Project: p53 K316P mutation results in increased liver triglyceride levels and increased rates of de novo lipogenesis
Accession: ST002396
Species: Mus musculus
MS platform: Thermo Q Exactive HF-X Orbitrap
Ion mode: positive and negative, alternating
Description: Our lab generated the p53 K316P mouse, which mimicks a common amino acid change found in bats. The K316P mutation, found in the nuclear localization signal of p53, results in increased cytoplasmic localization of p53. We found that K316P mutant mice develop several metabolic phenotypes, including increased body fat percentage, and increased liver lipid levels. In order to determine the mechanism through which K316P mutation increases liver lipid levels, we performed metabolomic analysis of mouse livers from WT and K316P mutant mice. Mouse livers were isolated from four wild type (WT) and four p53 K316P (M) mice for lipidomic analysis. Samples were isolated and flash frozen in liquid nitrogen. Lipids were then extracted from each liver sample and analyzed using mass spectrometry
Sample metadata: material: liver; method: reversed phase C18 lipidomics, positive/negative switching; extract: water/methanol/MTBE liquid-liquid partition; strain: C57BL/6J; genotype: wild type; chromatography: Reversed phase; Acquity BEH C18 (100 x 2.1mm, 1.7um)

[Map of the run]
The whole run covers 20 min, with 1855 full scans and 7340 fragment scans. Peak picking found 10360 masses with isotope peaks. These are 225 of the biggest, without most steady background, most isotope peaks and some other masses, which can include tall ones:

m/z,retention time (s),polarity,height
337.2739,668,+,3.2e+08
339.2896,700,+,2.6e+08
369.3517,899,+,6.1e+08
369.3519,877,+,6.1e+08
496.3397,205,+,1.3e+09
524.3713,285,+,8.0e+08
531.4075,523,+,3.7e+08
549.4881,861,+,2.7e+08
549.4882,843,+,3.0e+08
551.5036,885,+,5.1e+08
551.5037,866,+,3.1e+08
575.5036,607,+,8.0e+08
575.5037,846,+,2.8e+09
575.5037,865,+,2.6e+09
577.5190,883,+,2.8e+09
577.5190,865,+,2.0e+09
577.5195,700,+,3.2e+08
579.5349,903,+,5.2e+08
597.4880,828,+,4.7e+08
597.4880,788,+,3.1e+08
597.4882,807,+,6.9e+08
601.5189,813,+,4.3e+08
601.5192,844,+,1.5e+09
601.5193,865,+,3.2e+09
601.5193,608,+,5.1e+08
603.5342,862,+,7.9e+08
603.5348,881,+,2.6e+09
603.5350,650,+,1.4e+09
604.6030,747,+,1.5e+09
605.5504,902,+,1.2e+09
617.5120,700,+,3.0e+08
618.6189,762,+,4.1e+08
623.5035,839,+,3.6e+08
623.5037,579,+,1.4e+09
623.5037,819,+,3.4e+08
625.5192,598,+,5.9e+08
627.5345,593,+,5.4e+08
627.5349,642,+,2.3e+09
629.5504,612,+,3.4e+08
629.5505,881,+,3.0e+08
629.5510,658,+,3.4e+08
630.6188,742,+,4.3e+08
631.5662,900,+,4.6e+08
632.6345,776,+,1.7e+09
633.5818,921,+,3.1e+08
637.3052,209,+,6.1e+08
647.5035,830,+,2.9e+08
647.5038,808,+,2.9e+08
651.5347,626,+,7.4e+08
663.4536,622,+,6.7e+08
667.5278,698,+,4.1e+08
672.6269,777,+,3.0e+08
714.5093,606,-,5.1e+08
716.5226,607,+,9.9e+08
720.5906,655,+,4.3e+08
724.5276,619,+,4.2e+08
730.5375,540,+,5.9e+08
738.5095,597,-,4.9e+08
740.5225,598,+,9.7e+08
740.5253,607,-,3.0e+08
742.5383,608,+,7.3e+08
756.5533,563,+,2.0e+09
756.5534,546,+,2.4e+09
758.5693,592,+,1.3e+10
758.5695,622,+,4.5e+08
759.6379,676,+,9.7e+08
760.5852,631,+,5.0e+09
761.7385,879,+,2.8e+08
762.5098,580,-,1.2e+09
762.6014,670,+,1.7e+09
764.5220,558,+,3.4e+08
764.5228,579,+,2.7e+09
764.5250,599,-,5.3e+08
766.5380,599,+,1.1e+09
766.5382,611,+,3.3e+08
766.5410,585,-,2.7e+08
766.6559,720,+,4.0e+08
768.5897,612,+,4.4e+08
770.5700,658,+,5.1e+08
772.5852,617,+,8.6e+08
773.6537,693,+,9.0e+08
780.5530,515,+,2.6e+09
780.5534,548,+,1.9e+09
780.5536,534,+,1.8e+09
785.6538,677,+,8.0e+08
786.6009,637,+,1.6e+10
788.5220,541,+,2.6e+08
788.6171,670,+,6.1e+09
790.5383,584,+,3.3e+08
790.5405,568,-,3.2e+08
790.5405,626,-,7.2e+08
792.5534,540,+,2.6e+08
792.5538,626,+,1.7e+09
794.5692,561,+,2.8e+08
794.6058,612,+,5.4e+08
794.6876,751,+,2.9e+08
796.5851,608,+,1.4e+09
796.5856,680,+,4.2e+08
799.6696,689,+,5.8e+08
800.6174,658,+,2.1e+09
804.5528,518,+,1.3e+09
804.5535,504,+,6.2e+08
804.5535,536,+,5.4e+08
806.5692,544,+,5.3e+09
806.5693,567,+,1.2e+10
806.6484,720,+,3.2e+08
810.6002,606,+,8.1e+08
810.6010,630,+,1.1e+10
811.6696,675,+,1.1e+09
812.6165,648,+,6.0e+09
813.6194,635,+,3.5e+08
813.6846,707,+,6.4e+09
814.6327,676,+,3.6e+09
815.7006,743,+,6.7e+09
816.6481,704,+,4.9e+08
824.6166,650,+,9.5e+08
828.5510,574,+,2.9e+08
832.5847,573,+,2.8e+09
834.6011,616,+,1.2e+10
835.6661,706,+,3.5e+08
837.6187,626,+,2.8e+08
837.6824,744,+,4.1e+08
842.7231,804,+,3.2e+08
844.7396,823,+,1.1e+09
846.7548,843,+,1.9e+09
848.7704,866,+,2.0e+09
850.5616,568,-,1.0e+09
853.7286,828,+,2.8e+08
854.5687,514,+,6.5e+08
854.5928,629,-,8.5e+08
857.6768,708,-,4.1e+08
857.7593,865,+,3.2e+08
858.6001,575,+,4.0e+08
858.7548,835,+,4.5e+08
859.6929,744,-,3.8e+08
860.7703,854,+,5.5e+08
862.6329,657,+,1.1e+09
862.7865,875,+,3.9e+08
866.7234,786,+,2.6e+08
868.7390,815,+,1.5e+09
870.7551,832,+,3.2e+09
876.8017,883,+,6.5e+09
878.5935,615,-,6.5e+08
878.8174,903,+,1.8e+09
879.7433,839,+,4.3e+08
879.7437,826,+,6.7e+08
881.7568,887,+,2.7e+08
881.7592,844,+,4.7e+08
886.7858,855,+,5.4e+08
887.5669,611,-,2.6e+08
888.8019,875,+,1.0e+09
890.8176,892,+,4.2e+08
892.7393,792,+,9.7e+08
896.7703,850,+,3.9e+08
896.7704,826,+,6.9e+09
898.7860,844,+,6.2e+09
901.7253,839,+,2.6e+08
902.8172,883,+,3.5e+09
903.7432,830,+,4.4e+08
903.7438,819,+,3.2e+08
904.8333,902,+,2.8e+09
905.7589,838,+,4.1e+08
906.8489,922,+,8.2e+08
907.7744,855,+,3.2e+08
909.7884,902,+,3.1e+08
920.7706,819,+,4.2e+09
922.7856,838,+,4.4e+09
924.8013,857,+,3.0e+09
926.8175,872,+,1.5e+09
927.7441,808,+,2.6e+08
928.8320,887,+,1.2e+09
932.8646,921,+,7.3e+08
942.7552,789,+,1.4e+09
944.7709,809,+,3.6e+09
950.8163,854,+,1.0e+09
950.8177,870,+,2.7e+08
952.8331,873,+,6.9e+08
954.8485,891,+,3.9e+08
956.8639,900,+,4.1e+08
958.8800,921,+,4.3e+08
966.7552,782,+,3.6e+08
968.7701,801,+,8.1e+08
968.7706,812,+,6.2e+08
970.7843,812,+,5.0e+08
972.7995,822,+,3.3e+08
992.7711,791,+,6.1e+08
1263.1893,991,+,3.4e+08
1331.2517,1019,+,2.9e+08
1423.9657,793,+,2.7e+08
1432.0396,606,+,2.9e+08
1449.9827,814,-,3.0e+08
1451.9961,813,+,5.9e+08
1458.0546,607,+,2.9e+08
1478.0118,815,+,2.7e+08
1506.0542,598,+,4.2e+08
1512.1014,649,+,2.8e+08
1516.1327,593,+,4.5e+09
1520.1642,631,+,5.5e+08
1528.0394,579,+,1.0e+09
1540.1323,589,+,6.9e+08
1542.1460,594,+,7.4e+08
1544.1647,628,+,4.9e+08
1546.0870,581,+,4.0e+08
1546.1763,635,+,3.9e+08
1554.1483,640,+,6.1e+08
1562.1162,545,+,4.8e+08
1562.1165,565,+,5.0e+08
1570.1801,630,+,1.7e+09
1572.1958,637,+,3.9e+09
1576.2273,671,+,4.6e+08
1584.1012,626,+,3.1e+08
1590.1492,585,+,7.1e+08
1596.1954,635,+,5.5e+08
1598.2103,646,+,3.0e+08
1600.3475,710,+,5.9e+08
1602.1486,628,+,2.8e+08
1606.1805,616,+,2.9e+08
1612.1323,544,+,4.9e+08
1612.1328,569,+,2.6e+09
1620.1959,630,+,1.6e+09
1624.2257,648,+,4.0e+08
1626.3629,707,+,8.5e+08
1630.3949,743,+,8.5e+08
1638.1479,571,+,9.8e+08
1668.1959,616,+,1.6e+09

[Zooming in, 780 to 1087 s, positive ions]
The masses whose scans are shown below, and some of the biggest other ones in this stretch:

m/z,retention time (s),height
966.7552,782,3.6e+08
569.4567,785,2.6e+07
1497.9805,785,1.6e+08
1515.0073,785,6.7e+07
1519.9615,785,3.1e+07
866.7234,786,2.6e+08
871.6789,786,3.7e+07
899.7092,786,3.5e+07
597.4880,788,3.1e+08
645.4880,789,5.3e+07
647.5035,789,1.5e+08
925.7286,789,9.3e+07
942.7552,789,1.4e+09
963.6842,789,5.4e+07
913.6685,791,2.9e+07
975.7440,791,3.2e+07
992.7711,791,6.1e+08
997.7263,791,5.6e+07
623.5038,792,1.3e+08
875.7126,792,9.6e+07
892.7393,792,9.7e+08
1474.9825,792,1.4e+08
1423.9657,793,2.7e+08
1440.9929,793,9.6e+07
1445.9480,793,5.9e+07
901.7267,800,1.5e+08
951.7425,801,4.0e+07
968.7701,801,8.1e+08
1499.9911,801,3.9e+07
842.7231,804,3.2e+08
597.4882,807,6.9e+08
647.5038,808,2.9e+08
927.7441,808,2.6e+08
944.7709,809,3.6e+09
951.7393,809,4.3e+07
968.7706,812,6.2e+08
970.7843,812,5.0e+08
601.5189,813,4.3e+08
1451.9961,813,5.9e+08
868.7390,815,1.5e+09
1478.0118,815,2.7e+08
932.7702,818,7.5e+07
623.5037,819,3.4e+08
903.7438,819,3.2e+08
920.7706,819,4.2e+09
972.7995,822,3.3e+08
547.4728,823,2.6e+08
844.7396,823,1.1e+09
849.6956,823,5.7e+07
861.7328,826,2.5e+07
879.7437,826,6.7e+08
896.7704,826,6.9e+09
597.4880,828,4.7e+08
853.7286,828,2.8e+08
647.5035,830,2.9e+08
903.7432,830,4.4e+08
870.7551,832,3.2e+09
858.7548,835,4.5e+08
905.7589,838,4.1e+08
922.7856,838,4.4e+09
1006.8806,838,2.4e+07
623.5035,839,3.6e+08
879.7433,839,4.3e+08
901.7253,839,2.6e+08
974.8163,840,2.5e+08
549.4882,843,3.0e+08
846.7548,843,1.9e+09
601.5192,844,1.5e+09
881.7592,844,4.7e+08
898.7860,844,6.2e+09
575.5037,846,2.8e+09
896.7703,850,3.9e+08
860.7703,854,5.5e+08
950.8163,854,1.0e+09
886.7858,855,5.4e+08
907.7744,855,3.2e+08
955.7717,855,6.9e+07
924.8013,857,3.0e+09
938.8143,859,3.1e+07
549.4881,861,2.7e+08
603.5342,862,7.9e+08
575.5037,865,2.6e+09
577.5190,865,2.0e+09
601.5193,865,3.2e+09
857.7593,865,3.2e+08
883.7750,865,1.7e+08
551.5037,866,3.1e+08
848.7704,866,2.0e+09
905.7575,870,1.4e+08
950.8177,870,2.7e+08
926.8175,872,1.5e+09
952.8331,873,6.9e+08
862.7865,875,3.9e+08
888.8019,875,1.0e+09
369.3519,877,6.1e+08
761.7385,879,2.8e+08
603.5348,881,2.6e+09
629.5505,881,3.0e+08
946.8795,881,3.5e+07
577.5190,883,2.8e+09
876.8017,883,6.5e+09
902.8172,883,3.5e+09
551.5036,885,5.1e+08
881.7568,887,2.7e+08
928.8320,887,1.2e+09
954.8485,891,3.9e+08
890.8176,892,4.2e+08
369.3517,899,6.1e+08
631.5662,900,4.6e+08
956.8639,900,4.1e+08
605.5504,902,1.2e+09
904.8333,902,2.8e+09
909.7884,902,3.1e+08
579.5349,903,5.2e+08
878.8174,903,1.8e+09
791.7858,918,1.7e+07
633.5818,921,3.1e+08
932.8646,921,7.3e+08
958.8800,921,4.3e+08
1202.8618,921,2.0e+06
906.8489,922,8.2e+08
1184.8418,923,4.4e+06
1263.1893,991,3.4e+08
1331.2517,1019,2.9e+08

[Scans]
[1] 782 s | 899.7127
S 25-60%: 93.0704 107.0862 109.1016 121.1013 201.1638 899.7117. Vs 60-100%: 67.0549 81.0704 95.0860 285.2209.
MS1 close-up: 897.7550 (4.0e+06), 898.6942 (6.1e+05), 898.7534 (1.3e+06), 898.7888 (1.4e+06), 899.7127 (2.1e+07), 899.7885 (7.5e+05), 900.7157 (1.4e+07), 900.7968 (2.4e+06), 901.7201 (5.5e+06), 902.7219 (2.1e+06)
Best ion formula, uncertain: C59H95O6+.
Peak formulas, by exact mass: m/z 67.0549 C5H7+; m/z 81.0704 C6H9+; m/z 93.0704 C7H9+; m/z 95.0860 C7H11+; m/z 107.0862 C8H11+; m/z 109.1016 C8H13+; m/z 121.1013 C9H13+; m/z 201.1638 C15H21+; m/z 899.7117 C59H95O6+ (precursor)

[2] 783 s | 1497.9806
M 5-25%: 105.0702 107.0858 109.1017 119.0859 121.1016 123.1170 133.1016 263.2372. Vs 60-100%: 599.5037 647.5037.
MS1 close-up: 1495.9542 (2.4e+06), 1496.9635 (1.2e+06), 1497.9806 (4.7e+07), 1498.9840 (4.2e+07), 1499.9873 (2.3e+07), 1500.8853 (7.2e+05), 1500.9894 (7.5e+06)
The ion is C85H143O17P2+. Much of the strong signal is not assigned to this ion.

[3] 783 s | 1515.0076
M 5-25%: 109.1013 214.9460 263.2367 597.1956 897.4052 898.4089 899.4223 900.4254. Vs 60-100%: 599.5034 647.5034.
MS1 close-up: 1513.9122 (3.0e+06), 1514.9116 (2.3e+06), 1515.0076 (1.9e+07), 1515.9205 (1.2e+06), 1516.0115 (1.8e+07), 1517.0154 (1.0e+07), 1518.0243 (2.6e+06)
Comes out with scan 2, and the two masses fit one molecule, C85H142O17P2, as [M+H]+ there and [M+NH4]+ here. The ion is then C85H146NO17P2+.

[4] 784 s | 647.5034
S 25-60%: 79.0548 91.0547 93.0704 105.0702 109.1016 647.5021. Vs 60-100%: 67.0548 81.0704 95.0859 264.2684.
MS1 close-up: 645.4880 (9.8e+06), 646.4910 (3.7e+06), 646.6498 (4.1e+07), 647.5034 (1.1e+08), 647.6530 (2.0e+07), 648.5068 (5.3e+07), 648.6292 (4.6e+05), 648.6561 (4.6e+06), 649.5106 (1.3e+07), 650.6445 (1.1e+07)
Best ion formula, uncertain: C43H67O4+. (p = 0.88).
Peak formulas, by exact mass: m/z 67.0548 C5H7+; m/z 79.0548 C6H7+; m/z 81.0704 C6H9+; m/z 91.0547 C7H7+; m/z 93.0704 C7H9+; m/z 95.0859 C7H11+; m/z 105.0702 C8H9+; m/z 109.1016 C8H13+; m/z 647.5021 C43H67O4+ (precursor)

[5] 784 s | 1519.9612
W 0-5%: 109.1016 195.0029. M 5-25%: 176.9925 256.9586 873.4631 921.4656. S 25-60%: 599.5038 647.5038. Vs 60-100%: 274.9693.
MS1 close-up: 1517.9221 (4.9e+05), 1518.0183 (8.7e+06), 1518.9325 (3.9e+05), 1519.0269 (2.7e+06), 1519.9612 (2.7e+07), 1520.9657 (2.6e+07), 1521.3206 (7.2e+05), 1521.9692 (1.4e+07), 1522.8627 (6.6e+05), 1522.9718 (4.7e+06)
Elutes with scan 2, and together they fit one molecule, C85H142O17P2, as [M+H]+ there and [M+Na]+ here. Likely the lipid CL 76:12 (C85H142O17P2, [M+Na]+). (p = 0.84).
Peak formulas, by exact mass: m/z 109.1016 C8H13+; m/z 176.9925 C3H7NaO5P+; m/z 195.0029 C3H9NaO6P+; m/z 256.9586 C3H8NaO8P2+; m/z 274.9693 C3H10NaO9P2+

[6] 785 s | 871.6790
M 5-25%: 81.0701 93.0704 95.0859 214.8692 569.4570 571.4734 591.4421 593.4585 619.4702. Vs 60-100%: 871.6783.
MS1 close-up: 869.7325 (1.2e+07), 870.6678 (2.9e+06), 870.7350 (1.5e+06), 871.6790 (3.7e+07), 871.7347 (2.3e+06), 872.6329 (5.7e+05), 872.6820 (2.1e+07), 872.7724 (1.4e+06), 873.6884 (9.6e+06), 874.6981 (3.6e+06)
Best ion formula, uncertain: C55H92NaO6+.
Peak formulas, by exact mass: m/z 81.0701 C6H9+; m/z 93.0704 C7H9+; m/z 95.0859 C7H11+; m/z 619.4702 C39H64NaO4+; m/z 871.6783 C55H92NaO6+ (precursor)

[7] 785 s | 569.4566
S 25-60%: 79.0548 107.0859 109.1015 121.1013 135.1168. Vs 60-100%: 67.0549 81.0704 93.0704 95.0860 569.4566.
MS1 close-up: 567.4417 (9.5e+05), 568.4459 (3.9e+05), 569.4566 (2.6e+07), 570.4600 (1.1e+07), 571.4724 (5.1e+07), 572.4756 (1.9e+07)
Comes out with scan 6, whose fragments include this mass, so it may be a piece formed before the scan. Without that clue: Best ion formula, uncertain: C37H61O4+. (p = 0.59).
Peak formulas, by exact mass: m/z 67.0549 C5H7+; m/z 79.0548 C6H7+; m/z 81.0704 C6H9+; m/z 93.0704 C7H9+; m/z 95.0860 C7H11+; m/z 107.0859 C8H11+; m/z 109.1015 C8H13+; m/z 121.1013 C9H13+; m/z 135.1168 C10H15+; m/z 569.4566 C37H61O4+ (precursor)

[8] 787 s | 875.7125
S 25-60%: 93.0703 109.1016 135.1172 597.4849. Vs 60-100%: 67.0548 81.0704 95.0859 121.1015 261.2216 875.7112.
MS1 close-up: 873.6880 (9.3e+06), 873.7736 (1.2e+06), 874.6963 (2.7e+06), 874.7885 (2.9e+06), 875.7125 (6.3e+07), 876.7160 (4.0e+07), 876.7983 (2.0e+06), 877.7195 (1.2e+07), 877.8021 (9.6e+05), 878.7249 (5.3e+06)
Best ion formula, uncertain: C57H95O6+.
Peak formulas, by exact mass: m/z 67.0548 C5H7+; m/z 81.0704 C6H9+; m/z 93.0703 C7H9+; m/z 95.0859 C7H11+; m/z 109.1016 C8H13+; m/z 121.1015 C9H13+; m/z 135.1172 C10H15+; m/z 261.2216 C18H29O+; m/z 875.7112 C57H95O6+ (precursor)

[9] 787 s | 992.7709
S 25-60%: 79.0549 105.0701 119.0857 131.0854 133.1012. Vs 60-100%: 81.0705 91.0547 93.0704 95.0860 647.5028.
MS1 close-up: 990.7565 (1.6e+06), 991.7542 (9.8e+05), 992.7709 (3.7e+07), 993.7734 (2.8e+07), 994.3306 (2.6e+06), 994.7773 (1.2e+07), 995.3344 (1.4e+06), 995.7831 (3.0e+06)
[M+NH4]+ of TG 62:14, C65H98O6 (rule-based lipid annotation). Sum composition; the individual chains are not resolved.
Peak formulas, by exact mass: m/z 79.0549 C6H7+; m/z 81.0705 C6H9+; m/z 91.0547 C7H7+; m/z 93.0704 C7H9+; m/z 95.0860 C7H11+; m/z 105.0701 C8H9+; m/z 119.0857 C9H11+; m/z 131.0854 C10H11+; m/z 133.1012 C10H13+

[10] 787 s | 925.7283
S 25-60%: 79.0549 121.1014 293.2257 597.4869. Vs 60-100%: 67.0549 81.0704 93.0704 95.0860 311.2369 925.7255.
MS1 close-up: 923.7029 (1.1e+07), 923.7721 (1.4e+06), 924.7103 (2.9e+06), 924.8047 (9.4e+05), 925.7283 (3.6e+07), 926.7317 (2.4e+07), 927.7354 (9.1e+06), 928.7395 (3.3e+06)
By mass alone: 121.1014 C9H13+, 95.0860 C7H11+, 93.0704 C7H9+, 81.0704 C6H9+, 79.0549 C6H7+, 67.0549 C5H7+. No confident formula. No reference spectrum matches.

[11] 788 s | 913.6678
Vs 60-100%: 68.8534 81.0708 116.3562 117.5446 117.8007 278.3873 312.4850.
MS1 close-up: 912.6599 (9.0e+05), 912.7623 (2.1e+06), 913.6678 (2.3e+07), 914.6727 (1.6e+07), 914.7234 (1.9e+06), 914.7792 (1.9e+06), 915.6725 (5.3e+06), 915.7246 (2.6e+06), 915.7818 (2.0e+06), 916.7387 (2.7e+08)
Elutes with scan 8, and the two masses fit one molecule, C57H94O6, as [M+H]+ there and [M+K]+ here. The ion is then C57H94KO6+.

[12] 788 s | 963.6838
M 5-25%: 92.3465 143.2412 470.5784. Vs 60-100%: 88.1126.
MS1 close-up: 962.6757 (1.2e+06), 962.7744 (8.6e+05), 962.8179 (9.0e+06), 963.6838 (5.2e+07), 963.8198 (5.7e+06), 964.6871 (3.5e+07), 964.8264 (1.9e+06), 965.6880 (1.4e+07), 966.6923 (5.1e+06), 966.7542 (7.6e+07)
Best ion formula, uncertain: C61H96KO6+. Another ion of the same compound would help confirm this. Much of the strong signal is not assigned to this ion.

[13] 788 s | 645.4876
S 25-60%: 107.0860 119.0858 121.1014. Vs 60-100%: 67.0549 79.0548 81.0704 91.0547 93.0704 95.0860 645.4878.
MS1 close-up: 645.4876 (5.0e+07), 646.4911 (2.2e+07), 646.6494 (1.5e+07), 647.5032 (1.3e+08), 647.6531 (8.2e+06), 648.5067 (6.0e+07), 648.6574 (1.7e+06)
By mass alone: 121.1014 C9H13+, 119.0858 C9H11+, 107.0860 C8H11+, 95.0860 C7H11+, 93.0704 C7H9+, 91.0547 C7H7+, 81.0704 C6H9+, 79.0548 C6H7+, 67.0549 C5H7+. No confident formula. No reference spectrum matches.

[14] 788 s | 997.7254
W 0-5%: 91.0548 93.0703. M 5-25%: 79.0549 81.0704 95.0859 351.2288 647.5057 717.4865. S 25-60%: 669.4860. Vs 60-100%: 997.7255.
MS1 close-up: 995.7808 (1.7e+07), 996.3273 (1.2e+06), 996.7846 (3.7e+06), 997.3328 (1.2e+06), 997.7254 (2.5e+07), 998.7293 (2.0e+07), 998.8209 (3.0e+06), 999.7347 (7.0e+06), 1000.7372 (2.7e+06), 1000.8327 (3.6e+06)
Elutes with scan 9, and the two masses fit one molecule, C65H98O6, as [M+NH4]+ there and [M+Na]+ here. The ion is then C65H98NaO6+.
Peak formulas, by exact mass: m/z 79.0549 C6H7+; m/z 81.0704 C6H9+; m/z 91.0548 C7H7+; m/z 93.0703 C7H9+; m/z 95.0859 C7H11+; m/z 669.4860 C43H66NaO4+; m/z 717.4865 C47H66NaO4+; m/z 997.7255 C65H98NaO6+ (precursor)

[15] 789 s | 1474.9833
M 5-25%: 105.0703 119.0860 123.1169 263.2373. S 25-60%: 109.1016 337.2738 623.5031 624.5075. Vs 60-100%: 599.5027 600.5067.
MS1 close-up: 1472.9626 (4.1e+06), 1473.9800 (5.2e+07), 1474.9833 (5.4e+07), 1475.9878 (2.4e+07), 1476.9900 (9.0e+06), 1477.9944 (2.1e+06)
The ion is C81H144NaO17P2+. What was isolated is the M+1 isotope of that ion.

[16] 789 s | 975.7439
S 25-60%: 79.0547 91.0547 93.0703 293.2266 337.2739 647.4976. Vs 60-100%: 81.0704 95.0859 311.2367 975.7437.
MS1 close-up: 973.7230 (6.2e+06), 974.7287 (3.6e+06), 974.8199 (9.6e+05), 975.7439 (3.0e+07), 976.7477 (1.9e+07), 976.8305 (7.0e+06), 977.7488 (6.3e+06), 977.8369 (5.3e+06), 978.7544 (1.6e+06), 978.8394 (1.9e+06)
Comes out with scan 9, and the two masses fit one molecule, C65H98O6, as [M+NH4]+ there and [M+H]+ here. That would make the ion C65H99O6+.
Peak formulas, by exact mass: m/z 79.0547 C6H7+; m/z 81.0704 C6H9+; m/z 91.0547 C7H7+; m/z 93.0703 C7H9+; m/z 95.0859 C7H11+; m/z 293.2266 C22H29+; m/z 337.2739 C21H37O3+; m/z 975.7437 C65H99O6+ (precursor)

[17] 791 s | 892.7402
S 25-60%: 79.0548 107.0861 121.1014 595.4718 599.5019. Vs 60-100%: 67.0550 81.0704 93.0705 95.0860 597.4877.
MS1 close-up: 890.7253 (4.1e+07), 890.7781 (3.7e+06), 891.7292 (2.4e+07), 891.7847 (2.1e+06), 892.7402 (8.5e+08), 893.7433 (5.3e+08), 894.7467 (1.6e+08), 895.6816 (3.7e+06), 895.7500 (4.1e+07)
Elutes with scan 8, and together they fit one molecule, C57H94O6, as [M+H]+ there and [M+NH4]+ here. Lipid: TG 54:8 (C57H94O6, [M+NH4]+).
Peak formulas, by exact mass: m/z 67.0550 C5H7+; m/z 79.0548 C6H7+; m/z 81.0704 C6H9+; m/z 93.0705 C7H9+; m/z 95.0860 C7H11+; m/z 107.0861 C8H11+; m/z 121.1014 C9H13+; m/z 597.4877 C39H65O4+

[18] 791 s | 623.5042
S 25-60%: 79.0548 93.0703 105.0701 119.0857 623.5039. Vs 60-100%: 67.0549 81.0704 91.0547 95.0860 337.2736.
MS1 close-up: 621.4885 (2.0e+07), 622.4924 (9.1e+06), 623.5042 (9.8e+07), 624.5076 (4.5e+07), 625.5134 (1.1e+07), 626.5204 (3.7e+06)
Best ion formula, uncertain: C41H67O4+.
Peak formulas, by exact mass: m/z 67.0549 C5H7+; m/z 79.0548 C6H7+; m/z 81.0704 C6H9+; m/z 91.0547 C7H7+; m/z 93.0703 C7H9+; m/z 95.0860 C7H11+; m/z 105.0701 C8H9+; m/z 119.0857 C9H11+; m/z 337.2736 C21H37O3+; m/z 623.5039 C41H67O4+ (precursor)

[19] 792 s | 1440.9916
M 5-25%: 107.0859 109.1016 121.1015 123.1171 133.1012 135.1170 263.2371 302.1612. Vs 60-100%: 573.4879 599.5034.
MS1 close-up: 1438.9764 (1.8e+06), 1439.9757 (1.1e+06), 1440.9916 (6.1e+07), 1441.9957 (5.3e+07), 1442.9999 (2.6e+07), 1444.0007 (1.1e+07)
Best ion formula, uncertain: C79H144NO17P2+. Much of the strong signal is not assigned to this ion.

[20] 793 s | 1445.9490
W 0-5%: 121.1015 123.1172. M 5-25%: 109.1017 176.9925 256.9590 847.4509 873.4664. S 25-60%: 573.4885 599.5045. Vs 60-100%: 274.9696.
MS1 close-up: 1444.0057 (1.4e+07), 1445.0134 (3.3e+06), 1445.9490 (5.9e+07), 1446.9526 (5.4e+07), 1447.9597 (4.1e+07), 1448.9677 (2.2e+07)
Comes out with scan 19, and the two masses fit one molecule, C79H140O17P2, as [M+NH4]+ there and [M+Na]+ here. That would make the ion C79H140NaO17P2+.
Peak formulas, by exact mass: m/z 109.1017 C8H13+; m/z 121.1015 C9H13+; m/z 123.1172 C9H15+; m/z 176.9925 C3H7NaO5P+; m/z 256.9590 C3H8NaO8P2+; m/z 274.9696 C3H10NaO9P2+

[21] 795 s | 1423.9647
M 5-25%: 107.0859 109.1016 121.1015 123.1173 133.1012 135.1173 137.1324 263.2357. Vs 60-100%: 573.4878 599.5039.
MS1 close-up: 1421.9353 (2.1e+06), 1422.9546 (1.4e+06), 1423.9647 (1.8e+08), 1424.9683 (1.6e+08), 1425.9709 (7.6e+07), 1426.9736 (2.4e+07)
Comes out with scan 19, and the two masses fit one molecule, C79H140O17P2, as [M+NH4]+ there and [M+H]+ here. That would make the ion C79H141O17P2+.

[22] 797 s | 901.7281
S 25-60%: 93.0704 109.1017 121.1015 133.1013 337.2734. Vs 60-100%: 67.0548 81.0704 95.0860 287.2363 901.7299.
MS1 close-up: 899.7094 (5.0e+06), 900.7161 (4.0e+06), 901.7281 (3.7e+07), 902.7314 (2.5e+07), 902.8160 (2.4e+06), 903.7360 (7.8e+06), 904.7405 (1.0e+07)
Best ion formula, uncertain: C59H97O6+.
Peak formulas, by exact mass: m/z 67.0548 C5H7+; m/z 81.0704 C6H9+; m/z 93.0704 C7H9+; m/z 95.0860 C7H11+; m/z 109.1017 C8H13+; m/z 121.1015 C9H13+; m/z 133.1013 C10H13+; m/z 901.7299 C59H97O6+ (precursor)

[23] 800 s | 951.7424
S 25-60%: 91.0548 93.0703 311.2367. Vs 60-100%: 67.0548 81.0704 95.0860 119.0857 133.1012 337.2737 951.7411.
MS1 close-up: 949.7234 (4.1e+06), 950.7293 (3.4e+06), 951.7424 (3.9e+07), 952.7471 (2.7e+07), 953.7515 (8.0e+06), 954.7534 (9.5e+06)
By mass alone: 133.1012 C10H13+, 119.0857 C9H11+, 95.0860 C7H11+, 93.0703 C7H9+, 91.0548 C7H7+, 81.0704 C6H9+, 67.0548 C5H7+. No confident formula. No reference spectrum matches.

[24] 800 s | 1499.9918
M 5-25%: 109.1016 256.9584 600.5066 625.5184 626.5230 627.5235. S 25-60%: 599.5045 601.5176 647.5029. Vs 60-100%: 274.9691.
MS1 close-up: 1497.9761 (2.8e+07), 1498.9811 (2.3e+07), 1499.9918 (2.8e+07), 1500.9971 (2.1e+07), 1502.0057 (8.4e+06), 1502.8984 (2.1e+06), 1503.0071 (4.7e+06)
Best ion formula, uncertain: C83H144NaO17P2+. What was isolated is the M+2 isotope of that ion.

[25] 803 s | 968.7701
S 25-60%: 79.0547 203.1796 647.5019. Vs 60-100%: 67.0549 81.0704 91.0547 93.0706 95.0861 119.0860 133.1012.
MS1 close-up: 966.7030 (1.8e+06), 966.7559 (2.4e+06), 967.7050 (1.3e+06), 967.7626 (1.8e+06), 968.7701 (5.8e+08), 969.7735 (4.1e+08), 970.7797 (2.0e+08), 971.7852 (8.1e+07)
Level 3: TG 60:12 | C63H98O6 | [M+NH4]+. Sum composition; the individual chains are not resolved.
Peak formulas, by exact mass: m/z 67.0549 C5H7+; m/z 79.0547 C6H7+; m/z 81.0704 C6H9+; m/z 91.0547 C7H7+; m/z 93.0706 C7H9+; m/z 95.0861 C7H11+; m/z 119.0860 C9H11+; m/z 133.1012 C10H13+; m/z 203.1796 C15H23+

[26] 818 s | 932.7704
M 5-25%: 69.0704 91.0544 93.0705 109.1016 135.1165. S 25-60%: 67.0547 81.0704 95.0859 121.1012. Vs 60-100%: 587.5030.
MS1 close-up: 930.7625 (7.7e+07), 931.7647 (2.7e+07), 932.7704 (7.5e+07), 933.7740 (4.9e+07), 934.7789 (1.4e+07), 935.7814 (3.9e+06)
The ion is C60H102NO6+. (p = 0.99). Class: Glycerolipids.
Peak formulas, by exact mass: m/z 67.0547 C5H7+; m/z 69.0704 C5H9+; m/z 81.0704 C6H9+; m/z 91.0544 C7H7+; m/z 93.0705 C7H9+; m/z 95.0859 C7H11+; m/z 109.1016 C8H13+; m/z 121.1012 C9H13+; m/z 135.1165 C10H15+

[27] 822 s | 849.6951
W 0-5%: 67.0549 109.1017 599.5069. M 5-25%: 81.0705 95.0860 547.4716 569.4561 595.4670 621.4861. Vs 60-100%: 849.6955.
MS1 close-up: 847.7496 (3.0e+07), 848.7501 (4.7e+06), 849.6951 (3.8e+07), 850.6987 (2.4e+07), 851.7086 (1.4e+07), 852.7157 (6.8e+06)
Best ion formula, uncertain: C53H94NaO6+.
Peak formulas, by exact mass: m/z 67.0549 C5H7+; m/z 81.0705 C6H9+; m/z 95.0860 C7H11+; m/z 109.1017 C8H13+; m/z 547.4716 C33H64NaO4+; m/z 569.4561 C35H62NaO4+; m/z 599.5069 C39H67O4+; m/z 621.4861 C39H66NaO4+; m/z 849.6955 C53H94NaO6+ (precursor)

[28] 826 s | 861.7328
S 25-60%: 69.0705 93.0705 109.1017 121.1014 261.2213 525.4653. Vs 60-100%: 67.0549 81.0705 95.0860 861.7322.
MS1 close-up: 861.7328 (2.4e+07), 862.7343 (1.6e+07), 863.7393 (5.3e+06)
Best ion formula, uncertain: C55H98NaO5+. Another ion of the same compound would help confirm this. (p = 0.87).
Peak formulas, by exact mass: m/z 67.0549 C5H7+; m/z 69.0705 C5H9+; m/z 81.0705 C6H9+; m/z 93.0705 C7H9+; m/z 95.0860 C7H11+; m/z 109.1017 C8H13+; m/z 121.1014 C9H13+; m/z 261.2213 C18H29O+; m/z 525.4653 C34H62NaO2+; m/z 861.7322 C55H98NaO5+ (precursor)

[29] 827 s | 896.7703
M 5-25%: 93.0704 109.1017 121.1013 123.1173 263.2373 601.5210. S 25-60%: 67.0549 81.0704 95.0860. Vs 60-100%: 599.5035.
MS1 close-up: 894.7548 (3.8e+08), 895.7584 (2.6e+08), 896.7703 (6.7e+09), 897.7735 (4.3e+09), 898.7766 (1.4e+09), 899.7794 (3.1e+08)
Lipid: TG 54:6 (C57H98O6, [M+NH4]+).
Peak formulas, by exact mass: m/z 67.0549 C5H7+; m/z 81.0704 C6H9+; m/z 93.0704 C7H9+; m/z 95.0860 C7H11+; m/z 109.1017 C8H13+; m/z 121.1013 C9H13+; m/z 123.1173 C9H15+; m/z 263.2373 C18H31O+; m/z 599.5035 C39H67O4+; m/z 601.5210 C39H69O4+

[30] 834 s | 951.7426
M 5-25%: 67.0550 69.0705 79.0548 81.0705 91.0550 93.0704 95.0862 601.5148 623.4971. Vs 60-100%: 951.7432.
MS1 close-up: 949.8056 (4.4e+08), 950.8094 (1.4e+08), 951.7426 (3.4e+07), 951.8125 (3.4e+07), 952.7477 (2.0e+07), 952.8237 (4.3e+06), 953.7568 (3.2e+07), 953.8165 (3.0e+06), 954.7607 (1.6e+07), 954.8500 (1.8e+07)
Best ion formula, uncertain: C61H100NaO6+. The spectrum may be mixed.
Peak formulas, by exact mass: m/z 67.0550 C5H7+; m/z 69.0705 C5H9+; m/z 79.0548 C6H7+; m/z 81.0705 C6H9+; m/z 91.0550 C7H7+; m/z 93.0704 C7H9+; m/z 95.0862 C7H11+; m/z 951.7432 C61H100NaO6+ (precursor)

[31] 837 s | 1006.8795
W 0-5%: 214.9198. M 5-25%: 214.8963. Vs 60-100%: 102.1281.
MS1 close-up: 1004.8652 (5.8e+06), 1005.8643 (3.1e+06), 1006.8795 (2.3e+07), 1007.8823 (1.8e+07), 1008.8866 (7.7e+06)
Best ion formula, uncertain: C65H116NO6+. (p = 0.78).
Peak formulas, by exact mass: m/z 102.1281 C6H16N+

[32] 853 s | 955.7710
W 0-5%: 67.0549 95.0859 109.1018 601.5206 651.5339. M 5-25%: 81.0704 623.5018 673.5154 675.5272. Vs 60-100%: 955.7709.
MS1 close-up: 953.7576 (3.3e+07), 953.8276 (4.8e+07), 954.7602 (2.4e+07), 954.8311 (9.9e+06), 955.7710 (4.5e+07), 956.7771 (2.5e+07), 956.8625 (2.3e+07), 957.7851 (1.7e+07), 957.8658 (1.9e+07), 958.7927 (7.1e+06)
The ion is C61H104NaO6+. (p = 0.92). Class: Glycerolipids.
Peak formulas, by exact mass: m/z 67.0549 C5H7+; m/z 81.0704 C6H9+; m/z 95.0859 C7H11+; m/z 109.1018 C8H13+; m/z 623.5018 C39H68NaO4+; m/z 651.5339 C41H72NaO4+; m/z 955.7709 C61H104NaO6+ (precursor)

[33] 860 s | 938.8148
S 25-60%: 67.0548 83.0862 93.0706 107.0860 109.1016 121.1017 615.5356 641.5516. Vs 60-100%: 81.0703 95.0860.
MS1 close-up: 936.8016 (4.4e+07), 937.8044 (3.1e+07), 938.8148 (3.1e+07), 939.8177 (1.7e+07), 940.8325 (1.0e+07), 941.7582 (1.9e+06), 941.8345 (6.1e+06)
Likely formula C60H104O6 ([M+NH4]+, ion C60H108NO6+). (p = 0.85). Class: Glycerolipids.
Peak formulas, by exact mass: m/z 67.0548 C5H7+; m/z 81.0703 C6H9+; m/z 83.0862 C6H11+; m/z 93.0706 C7H9+; m/z 95.0860 C7H11+; m/z 107.0860 C8H11+; m/z 109.1016 C8H13+; m/z 121.1017 C9H13+; m/z 615.5356 C40H71O4+; m/z 641.5516 C42H73O4+

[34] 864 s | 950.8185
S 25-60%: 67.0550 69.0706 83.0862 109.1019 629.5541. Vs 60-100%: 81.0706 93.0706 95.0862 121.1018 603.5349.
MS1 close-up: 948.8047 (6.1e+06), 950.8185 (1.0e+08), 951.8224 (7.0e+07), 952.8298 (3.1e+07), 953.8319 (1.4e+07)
Level 3: TG 58:7 | C61H104O6 | [M+NH4]+. Sum composition; the individual chains are not resolved.
Peak formulas, by exact mass: m/z 67.0550 C5H7+; m/z 69.0706 C5H9+; m/z 81.0706 C6H9+; m/z 83.0862 C6H11+; m/z 93.0706 C7H9+; m/z 95.0862 C7H11+; m/z 109.1019 C8H13+; m/z 121.1018 C9H13+; m/z 603.5349 C39H71O4+; m/z 629.5541 C41H73O4+

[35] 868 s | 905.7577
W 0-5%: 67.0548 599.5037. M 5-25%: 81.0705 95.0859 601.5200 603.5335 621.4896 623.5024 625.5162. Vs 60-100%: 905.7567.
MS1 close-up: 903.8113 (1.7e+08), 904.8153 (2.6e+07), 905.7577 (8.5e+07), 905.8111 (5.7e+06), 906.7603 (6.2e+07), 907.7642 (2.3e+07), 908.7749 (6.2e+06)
Best ion formula, uncertain: C57H102NaO6+.
Peak formulas, by exact mass: m/z 67.0548 C5H7+; m/z 81.0705 C6H9+; m/z 95.0859 C7H11+; m/z 603.5335 C37H72NaO4+; m/z 621.4896 C39H66NaO4+; m/z 623.5024 C39H68NaO4+; m/z 905.7567 C57H102NaO6+ (precursor)

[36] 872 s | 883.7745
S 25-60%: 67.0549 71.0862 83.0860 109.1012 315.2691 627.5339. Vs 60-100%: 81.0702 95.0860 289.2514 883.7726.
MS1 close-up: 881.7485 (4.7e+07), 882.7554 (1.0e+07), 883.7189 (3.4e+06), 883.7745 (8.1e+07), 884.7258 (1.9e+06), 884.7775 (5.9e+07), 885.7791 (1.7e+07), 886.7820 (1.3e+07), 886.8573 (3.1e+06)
By mass alone: 109.1012 C8H13+, 95.0860 C7H11+, 83.0860 C6H11+, 81.0702 C6H9+, 71.0862 C5H11+, 67.0549 C5H7+. No confident formula. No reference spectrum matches.

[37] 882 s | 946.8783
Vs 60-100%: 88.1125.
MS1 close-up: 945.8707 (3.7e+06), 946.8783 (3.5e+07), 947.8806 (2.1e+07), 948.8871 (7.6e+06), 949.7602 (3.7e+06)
Best ion formula, uncertain: C60H116NO6+. This scan alone may not settle the call. (p = 0.82)

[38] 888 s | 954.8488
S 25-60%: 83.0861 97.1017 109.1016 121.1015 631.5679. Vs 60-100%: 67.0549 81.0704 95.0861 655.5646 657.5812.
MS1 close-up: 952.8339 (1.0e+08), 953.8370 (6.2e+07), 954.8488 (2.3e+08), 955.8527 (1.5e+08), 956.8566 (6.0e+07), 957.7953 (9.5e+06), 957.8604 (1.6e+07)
Best ion formula, uncertain: C61H112NO6+. (p = 0.81).
Peak formulas, by exact mass: m/z 67.0549 C5H7+; m/z 81.0704 C6H9+; m/z 83.0861 C6H11+; m/z 95.0861 C7H11+; m/z 97.1017 C7H13+; m/z 109.1016 C8H13+; m/z 121.1015 C9H13+; m/z 631.5679 C41H75O4+

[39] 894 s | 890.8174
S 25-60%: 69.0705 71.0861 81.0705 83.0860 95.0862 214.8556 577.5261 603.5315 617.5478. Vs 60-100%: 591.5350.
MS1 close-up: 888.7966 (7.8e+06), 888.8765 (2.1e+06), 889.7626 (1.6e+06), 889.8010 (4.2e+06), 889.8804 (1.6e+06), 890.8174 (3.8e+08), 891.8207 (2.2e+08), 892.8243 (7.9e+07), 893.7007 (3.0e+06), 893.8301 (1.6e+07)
Best ion formula, uncertain: C56H108NO6+.
Peak formulas, by exact mass: m/z 69.0705 C5H9+; m/z 71.0861 C5H11+; m/z 81.0705 C6H9+; m/z 83.0860 C6H11+; m/z 95.0862 C7H11+; m/z 591.5350 C38H71O4+

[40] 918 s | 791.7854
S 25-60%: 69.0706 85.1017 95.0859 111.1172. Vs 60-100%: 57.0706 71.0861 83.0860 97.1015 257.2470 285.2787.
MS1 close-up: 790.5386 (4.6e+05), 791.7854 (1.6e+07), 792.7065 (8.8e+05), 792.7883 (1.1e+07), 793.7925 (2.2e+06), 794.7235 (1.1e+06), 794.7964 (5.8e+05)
Best ion formula, uncertain: C52H103O4+. (p = 0.56).
Peak formulas, by exact mass: m/z 57.0706 C4H9+; m/z 69.0706 C5H9+; m/z 71.0861 C5H11+; m/z 83.0860 C6H11+; m/z 85.1017 C6H13+; m/z 95.0859 C7H11+; m/z 97.1015 C7H13+; m/z 111.1172 C8H15+; m/z 285.2787 C18H37O2+

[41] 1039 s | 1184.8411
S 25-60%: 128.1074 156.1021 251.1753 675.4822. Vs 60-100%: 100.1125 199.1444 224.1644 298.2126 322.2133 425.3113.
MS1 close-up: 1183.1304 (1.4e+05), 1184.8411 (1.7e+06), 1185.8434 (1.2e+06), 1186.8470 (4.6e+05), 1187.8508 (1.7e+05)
Tentatively CC=CCC(C)C=C1C(=O)NC(CC)C(=O)N(C)CC(=O)N(C)C(CC(C)C)C(=O)NC(C(C)C)C(=O)N(C)C(CC(C)C)C(=O)NC(C)C(=O)NC(C)C(=O)N(C)C(CC(C)C)C(=O)N(C)C(CC(C)C)C(=O)N(C)C(C(C)C)C(=O)N1C or a related isomer (C62H109N11O11, [M+H]+). (p = 0.52).
Peak formulas, by exact mass: m/z 100.1125 C6H14N+; m/z 128.1074 C7H14NO+; m/z 156.1021 C8H14NO2+; m/z 199.1444 C10H19N2O2+; m/z 224.1644 C13H22NO2+; m/z 322.2133 C17H28N3O3+
Possible structures (probability): CC=CCC(C)C=C1C(=O)NC(CC)C(=O)N(C)CC(=O)N(C)C(CC(C)C)C(=O)NC(C(C)C)C(=O)N(C)C(CC(C)C)C(=O)NC(C)C(=O)NC(C)C(=O)N(C)C(CC(C)C)C(=O)N(C)C(CC(C)C)C(=O)N(C)C(C(C)C)C(=O)N1C as [M+H]+ (21%); CC=CCC(C)C1CC(C)C2C(=O)N(C)C1C(=O)NC(CC)C(=O)N(C)CC(=O)N(C)C(CC(C)C)C(=O)NC(C(C)C)C(=O)N(C)C(CC(C)C)C(=O)NC(C)C(=O)NC(C)C(=O)N(C)C(CC(C)C)C(=O)N(C)C(CC(C)C)C(=O)N2C as [M+H]+ (5%); Isocyclosporin A, CC=CCC(C)C1OC(=O)C(C(C)C)N(C)C(=O)C(CC(C)C)N(C)C(=O)C(CC(C)C)N(C)C(=O)C(C)NC(=O)C(C)NC(=O)C(CC(C)C)N(C)C(=O)C(C(C)C)NC(=O)C(CC(C)C)N(C)C(=O)CN(C)C(=O)C(CC)NC(=O)C1NC as [M+H-H2O]+ (3%); other (71%)

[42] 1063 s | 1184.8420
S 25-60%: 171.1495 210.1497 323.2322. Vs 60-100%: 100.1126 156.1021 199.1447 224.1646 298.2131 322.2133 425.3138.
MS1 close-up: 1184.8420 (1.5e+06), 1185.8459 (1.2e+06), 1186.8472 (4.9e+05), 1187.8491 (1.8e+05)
Tentatively CC=CCC(C)C=C1C(=O)NC(CC)C(=O)N(C)CC(=O)N(C)C(CC(C)C)C(=O)NC(C(C)C)C(=O)N(C)C(CC(C)C)C(=O)NC(C)C(=O)NC(C)C(=O)N(C)C(CC(C)C)C(=O)N(C)C(CC(C)C)C(=O)N(C)C(C(C)C)C(=O)N1C or a related isomer (C62H109N11O11, [M+H]+). (p = 0.52).
Peak formulas, by exact mass: m/z 100.1126 C6H14N+; m/z 156.1021 C8H14NO2+; m/z 171.1495 C9H19N2O+; m/z 199.1447 C10H19N2O2+; m/z 210.1497 C12H20NO2+; m/z 224.1646 C13H22NO2+; m/z 298.2131 C15H28N3O3+; m/z 322.2133 C17H28N3O3+; m/z 323.2322 C14H27N8O+
Possible structures (probability): CC=CCC(C)C=C1C(=O)NC(CC)C(=O)N(C)CC(=O)N(C)C(CC(C)C)C(=O)NC(C(C)C)C(=O)N(C)C(CC(C)C)C(=O)NC(C)C(=O)NC(C)C(=O)N(C)C(CC(C)C)C(=O)N(C)C(CC(C)C)C(=O)N(C)C(C(C)C)C(=O)N1C as [M+H]+ (21%); CC=CCC(C)C1CC(C)C2C(=O)N(C)C1C(=O)NC(CC)C(=O)N(C)CC(=O)N(C)C(CC(C)C)C(=O)NC(C(C)C)C(=O)N(C)C(CC(C)C)C(=O)NC(C)C(=O)NC(C)C(=O)N(C)C(CC(C)C)C(=O)N(C)C(CC(C)C)C(=O)N2C as [M+H]+ (5%); Isocyclosporin A, CC=CCC(C)C1OC(=O)C(C(C)C)N(C)C(=O)C(CC(C)C)N(C)C(=O)C(CC(C)C)N(C)C(=O)C(C)NC(=O)C(C)NC(=O)C(CC(C)C)N(C)C(=O)C(C(C)C)NC(=O)C(CC(C)C)N(C)C(=O)CN(C)C(=O)C(CC)NC(=O)C1NC as [M+H-H2O]+ (3%); other (71%)

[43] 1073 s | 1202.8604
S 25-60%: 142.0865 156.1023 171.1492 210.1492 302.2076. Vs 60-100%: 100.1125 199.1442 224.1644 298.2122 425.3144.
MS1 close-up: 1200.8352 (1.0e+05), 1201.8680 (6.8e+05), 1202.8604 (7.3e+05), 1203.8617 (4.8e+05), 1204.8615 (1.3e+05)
By mass alone: 156.1023 C8H14NO2+, 142.0865 C7H12NO2+, 100.1125 C6H14N+. No confident formula. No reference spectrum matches.

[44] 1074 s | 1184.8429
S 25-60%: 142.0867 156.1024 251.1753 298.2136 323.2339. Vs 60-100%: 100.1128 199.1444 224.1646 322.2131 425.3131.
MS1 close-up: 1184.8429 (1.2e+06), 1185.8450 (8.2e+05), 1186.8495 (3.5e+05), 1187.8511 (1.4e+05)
Tentatively CC=CCC(C)C=C1C(=O)NC(CC)C(=O)N(C)CC(=O)N(C)C(CC(C)C)C(=O)NC(C(C)C)C(=O)N(C)C(CC(C)C)C(=O)NC(C)C(=O)NC(C)C(=O)N(C)C(CC(C)C)C(=O)N(C)C(CC(C)C)C(=O)N(C)C(C(C)C)C(=O)N1C or a related isomer (C62H109N11O11, [M+H]+). (p = 0.52).
Peak formulas, by exact mass: m/z 100.1128 C6H14N+; m/z 142.0867 C7H12NO2+; m/z 156.1024 C8H14NO2+; m/z 199.1444 C10H19N2O2+; m/z 224.1646 C13H22NO2+; m/z 251.1753 C12H21N5O+•; m/z 298.2136 C15H28N3O3+; m/z 322.2131 C17H28N3O3+; m/z 323.2339 C18H31N2O3+
Possible structures (probability): CC=CCC(C)C=C1C(=O)NC(CC)C(=O)N(C)CC(=O)N(C)C(CC(C)C)C(=O)NC(C(C)C)C(=O)N(C)C(CC(C)C)C(=O)NC(C)C(=O)NC(C)C(=O)N(C)C(CC(C)C)C(=O)N(C)C(CC(C)C)C(=O)N(C)C(C(C)C)C(=O)N1C as [M+H]+ (21%); CC=CCC(C)C1CC(C)C2C(=O)N(C)C1C(=O)NC(CC)C(=O)N(C)CC(=O)N(C)C(CC(C)C)C(=O)NC(C(C)C)C(=O)N(C)C(CC(C)C)C(=O)NC(C)C(=O)NC(C)C(=O)N(C)C(CC(C)C)C(=O)N(C)C(CC(C)C)C(=O)N2C as [M+H]+ (5%); Isocyclosporin A, CC=CCC(C)C1OC(=O)C(C(C)C)N(C)C(=O)C(CC(C)C)N(C)C(=O)C(CC(C)C)N(C)C(=O)C(C)NC(=O)C(C)NC(=O)C(CC(C)C)N(C)C(=O)C(C(C)C)NC(=O)C(CC(C)C)N(C)C(=O)CN(C)C(=O)C(CC)NC(=O)C1NC as [M+H-H2O]+ (3%); other (71%)

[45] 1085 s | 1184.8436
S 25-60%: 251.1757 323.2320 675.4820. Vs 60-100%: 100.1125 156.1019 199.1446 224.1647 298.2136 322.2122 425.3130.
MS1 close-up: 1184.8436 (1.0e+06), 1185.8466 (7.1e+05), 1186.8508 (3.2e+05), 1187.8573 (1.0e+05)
Tentatively CC=CCC(C)C=C1C(=O)NC(CC)C(=O)N(C)CC(=O)N(C)C(CC(C)C)C(=O)NC(C(C)C)C(=O)N(C)C(CC(C)C)C(=O)NC(C)C(=O)NC(C)C(=O)N(C)C(CC(C)C)C(=O)N(C)C(CC(C)C)C(=O)N(C)C(C(C)C)C(=O)N1C or a related isomer (C62H109N11O11, [M+H]+). (p = 0.52).
Peak formulas, by exact mass: m/z 100.1125 C6H14N+; m/z 156.1019 C8H14NO2+; m/z 199.1446 C10H19N2O2+; m/z 224.1647 C13H22NO2+; m/z 251.1757 C14H23N2O2+; m/z 298.2136 C15H28N3O3+; m/z 323.2320 C14H27N8O+
Possible structures (probability): CC=CCC(C)C=C1C(=O)NC(CC)C(=O)N(C)CC(=O)N(C)C(CC(C)C)C(=O)NC(C(C)C)C(=O)N(C)C(CC(C)C)C(=O)NC(C)C(=O)NC(C)C(=O)N(C)C(CC(C)C)C(=O)N(C)C(CC(C)C)C(=O)N(C)C(C(C)C)C(=O)N1C as [M+H]+ (21%); CC=CCC(C)C1CC(C)C2C(=O)N(C)C1C(=O)NC(CC)C(=O)N(C)CC(=O)N(C)C(CC(C)C)C(=O)NC(C(C)C)C(=O)N(C)C(CC(C)C)C(=O)NC(C)C(=O)NC(C)C(=O)N(C)C(CC(C)C)C(=O)N(C)C(CC(C)C)C(=O)N2C as [M+H]+ (5%); Isocyclosporin A, CC=CCC(C)C1OC(=O)C(C(C)C)N(C)C(=O)C(CC(C)C)N(C)C(=O)C(CC(C)C)N(C)C(=O)C(C)NC(=O)C(C)NC(=O)C(CC(C)C)N(C)C(=O)C(C(C)C)NC(=O)C(CC(C)C)N(C)C(=O)CN(C)C(=O)C(CC)NC(=O)C1NC as [M+H-H2O]+ (3%); other (71%)

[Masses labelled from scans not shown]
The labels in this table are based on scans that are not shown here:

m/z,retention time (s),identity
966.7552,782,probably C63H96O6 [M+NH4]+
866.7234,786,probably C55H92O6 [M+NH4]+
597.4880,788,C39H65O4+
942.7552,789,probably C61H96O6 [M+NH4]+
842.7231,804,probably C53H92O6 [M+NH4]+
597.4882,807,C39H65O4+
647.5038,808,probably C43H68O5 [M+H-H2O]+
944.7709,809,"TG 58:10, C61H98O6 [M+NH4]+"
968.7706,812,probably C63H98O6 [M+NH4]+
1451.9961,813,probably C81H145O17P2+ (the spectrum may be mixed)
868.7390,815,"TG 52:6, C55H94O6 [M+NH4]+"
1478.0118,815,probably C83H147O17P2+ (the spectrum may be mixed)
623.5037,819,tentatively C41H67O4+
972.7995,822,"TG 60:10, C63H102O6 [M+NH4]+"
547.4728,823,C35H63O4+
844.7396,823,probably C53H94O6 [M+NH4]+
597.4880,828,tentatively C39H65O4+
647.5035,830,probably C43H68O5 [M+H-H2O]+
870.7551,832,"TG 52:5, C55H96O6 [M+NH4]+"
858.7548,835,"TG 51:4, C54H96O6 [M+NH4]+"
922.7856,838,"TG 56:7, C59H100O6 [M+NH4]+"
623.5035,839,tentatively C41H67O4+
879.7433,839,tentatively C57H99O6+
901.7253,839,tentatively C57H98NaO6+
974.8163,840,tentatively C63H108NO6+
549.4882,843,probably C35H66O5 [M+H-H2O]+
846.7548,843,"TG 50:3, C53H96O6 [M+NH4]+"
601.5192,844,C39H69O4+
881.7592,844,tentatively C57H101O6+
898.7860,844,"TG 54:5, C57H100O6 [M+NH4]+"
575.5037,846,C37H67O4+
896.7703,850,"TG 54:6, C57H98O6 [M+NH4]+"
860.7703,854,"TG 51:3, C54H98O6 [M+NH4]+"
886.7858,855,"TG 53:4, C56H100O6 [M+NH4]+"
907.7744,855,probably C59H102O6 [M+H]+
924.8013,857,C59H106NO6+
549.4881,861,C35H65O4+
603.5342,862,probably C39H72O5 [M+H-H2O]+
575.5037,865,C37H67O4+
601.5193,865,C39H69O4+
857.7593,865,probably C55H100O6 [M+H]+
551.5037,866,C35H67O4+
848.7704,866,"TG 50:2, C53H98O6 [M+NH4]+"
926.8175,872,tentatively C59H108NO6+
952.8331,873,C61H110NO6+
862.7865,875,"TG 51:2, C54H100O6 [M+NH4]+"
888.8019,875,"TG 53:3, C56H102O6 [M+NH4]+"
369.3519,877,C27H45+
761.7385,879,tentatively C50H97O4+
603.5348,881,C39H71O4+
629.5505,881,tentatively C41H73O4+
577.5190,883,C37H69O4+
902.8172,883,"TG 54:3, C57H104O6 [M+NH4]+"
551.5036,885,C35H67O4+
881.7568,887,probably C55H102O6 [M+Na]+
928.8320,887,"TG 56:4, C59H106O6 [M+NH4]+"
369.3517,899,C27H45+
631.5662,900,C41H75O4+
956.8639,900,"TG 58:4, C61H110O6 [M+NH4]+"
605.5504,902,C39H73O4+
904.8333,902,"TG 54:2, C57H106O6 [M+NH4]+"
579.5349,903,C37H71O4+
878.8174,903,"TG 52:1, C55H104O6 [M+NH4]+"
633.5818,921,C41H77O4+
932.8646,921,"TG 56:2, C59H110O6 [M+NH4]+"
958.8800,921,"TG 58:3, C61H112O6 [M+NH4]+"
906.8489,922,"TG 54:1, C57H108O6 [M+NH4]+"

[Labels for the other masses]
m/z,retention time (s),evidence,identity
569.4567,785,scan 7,tentatively C37H61O4+
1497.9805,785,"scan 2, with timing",probably [M+H]+ of the molecule that gives 1519.9615 (likely CL 76:12)
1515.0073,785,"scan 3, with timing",probably [M+NH4]+ of the molecule that gives 1519.9615 (likely CL 76:12)
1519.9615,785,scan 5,"likely CL 76:12, C85H142O17P2 [M+Na]+"
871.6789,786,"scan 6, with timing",probably [M+Na]+ of the molecule that gives 866.7234 (C55H92O6)
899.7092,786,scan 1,tentatively C59H95O6+
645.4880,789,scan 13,not assigned
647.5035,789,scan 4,tentatively C43H67O4+
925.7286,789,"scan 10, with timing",probably [M+H]+ of the molecule that gives 942.7552 (C61H96O6)
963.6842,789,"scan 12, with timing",probably [M+K]+ of the molecule that gives 942.7552 (C61H96O6)
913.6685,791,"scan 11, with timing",probably [M+K]+ of the molecule that gives 892.7393 (TG 54:8)
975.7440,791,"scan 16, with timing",probably [M+H]+ of the molecule that gives 992.7711 (TG 62:14)
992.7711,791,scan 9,"TG 62:14, C65H98O6 [M+NH4]+"
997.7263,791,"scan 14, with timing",probably [M+Na]+ of the molecule that gives 992.7711 (TG 62:14)
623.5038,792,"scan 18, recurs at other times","tentatively C41H67O4+ (perhaps background, or a peak's tail)"
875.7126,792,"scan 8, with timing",probably [M+H]+ of the molecule that gives 892.7393 (TG 54:8)
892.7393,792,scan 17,"TG 54:8, C57H94O6 [M+NH4]+"
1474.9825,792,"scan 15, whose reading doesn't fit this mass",not assigned
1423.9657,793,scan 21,"probably C79H141O17P2+ (the spectrum may be mixed), which with 1445.9480 and 1440.9929 fits [M+H]+ of C79H140O17P2"
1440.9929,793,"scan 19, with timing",probably [M+NH4]+ of the molecule that gives 1423.9657 (C79H140O17P2)
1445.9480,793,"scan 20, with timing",probably [M+Na]+ of the molecule that gives 1423.9657 (C79H140O17P2)
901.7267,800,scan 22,tentatively C59H97O6+
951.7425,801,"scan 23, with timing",probably [M+H]+ of the molecule that gives 968.7701 (TG 60:12)
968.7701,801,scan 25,"TG 60:12, C63H98O6 [M+NH4]+"
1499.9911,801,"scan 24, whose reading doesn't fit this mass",not assigned
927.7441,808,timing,probably [M+H]+ of the molecule that gives 944.7709 (TG 58:10)
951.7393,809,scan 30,tentatively C61H100NaO6+ (the spectrum may be mixed)
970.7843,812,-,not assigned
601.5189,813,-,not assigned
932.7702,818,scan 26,C60H102NO6+
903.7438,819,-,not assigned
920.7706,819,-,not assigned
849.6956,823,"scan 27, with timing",probably [M+Na]+ of the molecule that gives 844.7396 (C53H94O6)
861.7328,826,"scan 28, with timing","tentatively C55H98NaO5+, though it may just be [M+H-H2O]+ of the molecule that gives 896.7704 (TG 54:6)"
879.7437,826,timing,probably [M+H]+ of the molecule that gives 896.7704 (TG 54:6)
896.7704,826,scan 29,"TG 54:6, C57H98O6 [M+NH4]+"
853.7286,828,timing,probably [M+H]+ of the molecule that gives 870.7551 (TG 52:5)
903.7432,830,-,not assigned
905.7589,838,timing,probably [M+H]+ of the molecule that gives 922.7856 (TG 56:7)
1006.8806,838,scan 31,tentatively C65H116NO6+
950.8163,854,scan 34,"TG 58:7, C61H104O6 [M+NH4]+"
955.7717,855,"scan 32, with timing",probably [M+Na]+ of the molecule that gives 950.8163 (TG 58:7)
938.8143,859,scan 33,probably C60H104O6 [M+NH4]+
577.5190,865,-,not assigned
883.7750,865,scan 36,not assigned
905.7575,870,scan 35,tentatively C57H102NaO6+
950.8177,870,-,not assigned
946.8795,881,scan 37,tentatively C60H116NO6+
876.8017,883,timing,probably [M+NH4]+ of the molecule that gives 881.7568 (C55H102O6)
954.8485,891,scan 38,tentatively C61H112NO6+
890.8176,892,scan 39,tentatively C56H108NO6+
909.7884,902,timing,probably [M+Na]+ of the molecule that gives 904.8333 (TG 54:2)
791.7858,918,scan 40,tentatively C52H103O4+
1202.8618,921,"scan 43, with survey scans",probably an isotope peak of 1201.8658
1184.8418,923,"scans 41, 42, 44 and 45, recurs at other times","tentatively CC=CCC(C)C=C1C(=O)NC(CC)C(=O)N(C)CC(=O)N(C)C(CC(C)C)C(=O)NC(C(C)C)C(=O)N(C)C(CC(C)C)C(=O)NC(C)C(=O)NC(C)C(=O)N(C)C(CC(C)C)C(=O)N(C)C(CC(C)C)C(=O)N(C)C(C(C)C)C(=O)N1C or an isomer, C62H109N11O11 [M+H]+ (perhaps background, or a peak's tail)"
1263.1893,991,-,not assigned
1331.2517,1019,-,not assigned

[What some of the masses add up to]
- At 785 s, 3 masses probably come from one molecule, likely CL 76:12 (C85H142O17P2): 1519.9615 [M+Na]+, 1497.9805 [M+H]+ and 1515.0073 [M+NH4]+.
- At 786 s, 2 masses probably come from one molecule, C55H92O6: 866.7234 [M+NH4]+ and 871.6789 [M+Na]+.
- At 789 s, 3 masses probably come from one molecule, C61H96O6: 942.7552 [M+NH4]+, 925.7286 [M+H]+ and 963.6842 [M+K]+.
- At 791 s, 3 masses probably come from one molecule, TG 62:14 (C65H98O6): 992.7711 [M+NH4]+, 975.7440 [M+H]+ and 997.7263 [M+Na]+.
- At 792 s, 3 masses probably come from one molecule, TG 54:8 (C57H94O6): 892.7393 [M+NH4]+, 875.7126 [M+H]+ and 913.6685 [M+K]+.
- At 793 s, 3 masses probably come from one molecule, C79H140O17P2: 1423.9657 [M+H]+, 1445.9480 [M+Na]+ and 1440.9929 [M+NH4]+.
- At 801 s, 2 masses probably come from one molecule, TG 60:12 (C63H98O6): 968.7701 [M+NH4]+ and 951.7425 [M+H]+.
- At 809 s, 2 masses probably come from one molecule, TG 58:10 (C61H98O6): 944.7709 [M+NH4]+ and 927.7441 [M+H]+.
- At 823 s, 2 masses probably come from one molecule, C53H94O6: 844.7396 [M+NH4]+ and 849.6956 [M+Na]+.
- At 826 s, 2 masses probably come from one molecule, TG 54:6 (C57H98O6): 896.7704 [M+NH4]+ and 879.7437 [M+H]+.
- At 832 s, 2 masses probably come from one molecule, TG 52:5 (C55H96O6): 870.7551 [M+NH4]+ and 853.7286 [M+H]+.
- At 838 s, 2 masses probably come from one molecule, TG 56:7 (C59H100O6): 922.7856 [M+NH4]+ and 905.7589 [M+H]+.
- At 854 s, 2 masses probably come from one molecule, TG 58:7 (C61H104O6): 950.8163 [M+NH4]+ and 955.7717 [M+Na]+.
- At 887 s, 2 masses probably come from one molecule, C55H102O6: 881.7568 [M+Na]+ and 876.8017 [M+NH4]+.
- At 902 s, 2 masses probably come from one molecule, TG 54:2 (C57H106O6): 904.8333 [M+NH4]+ and 909.7884 [M+Na]+.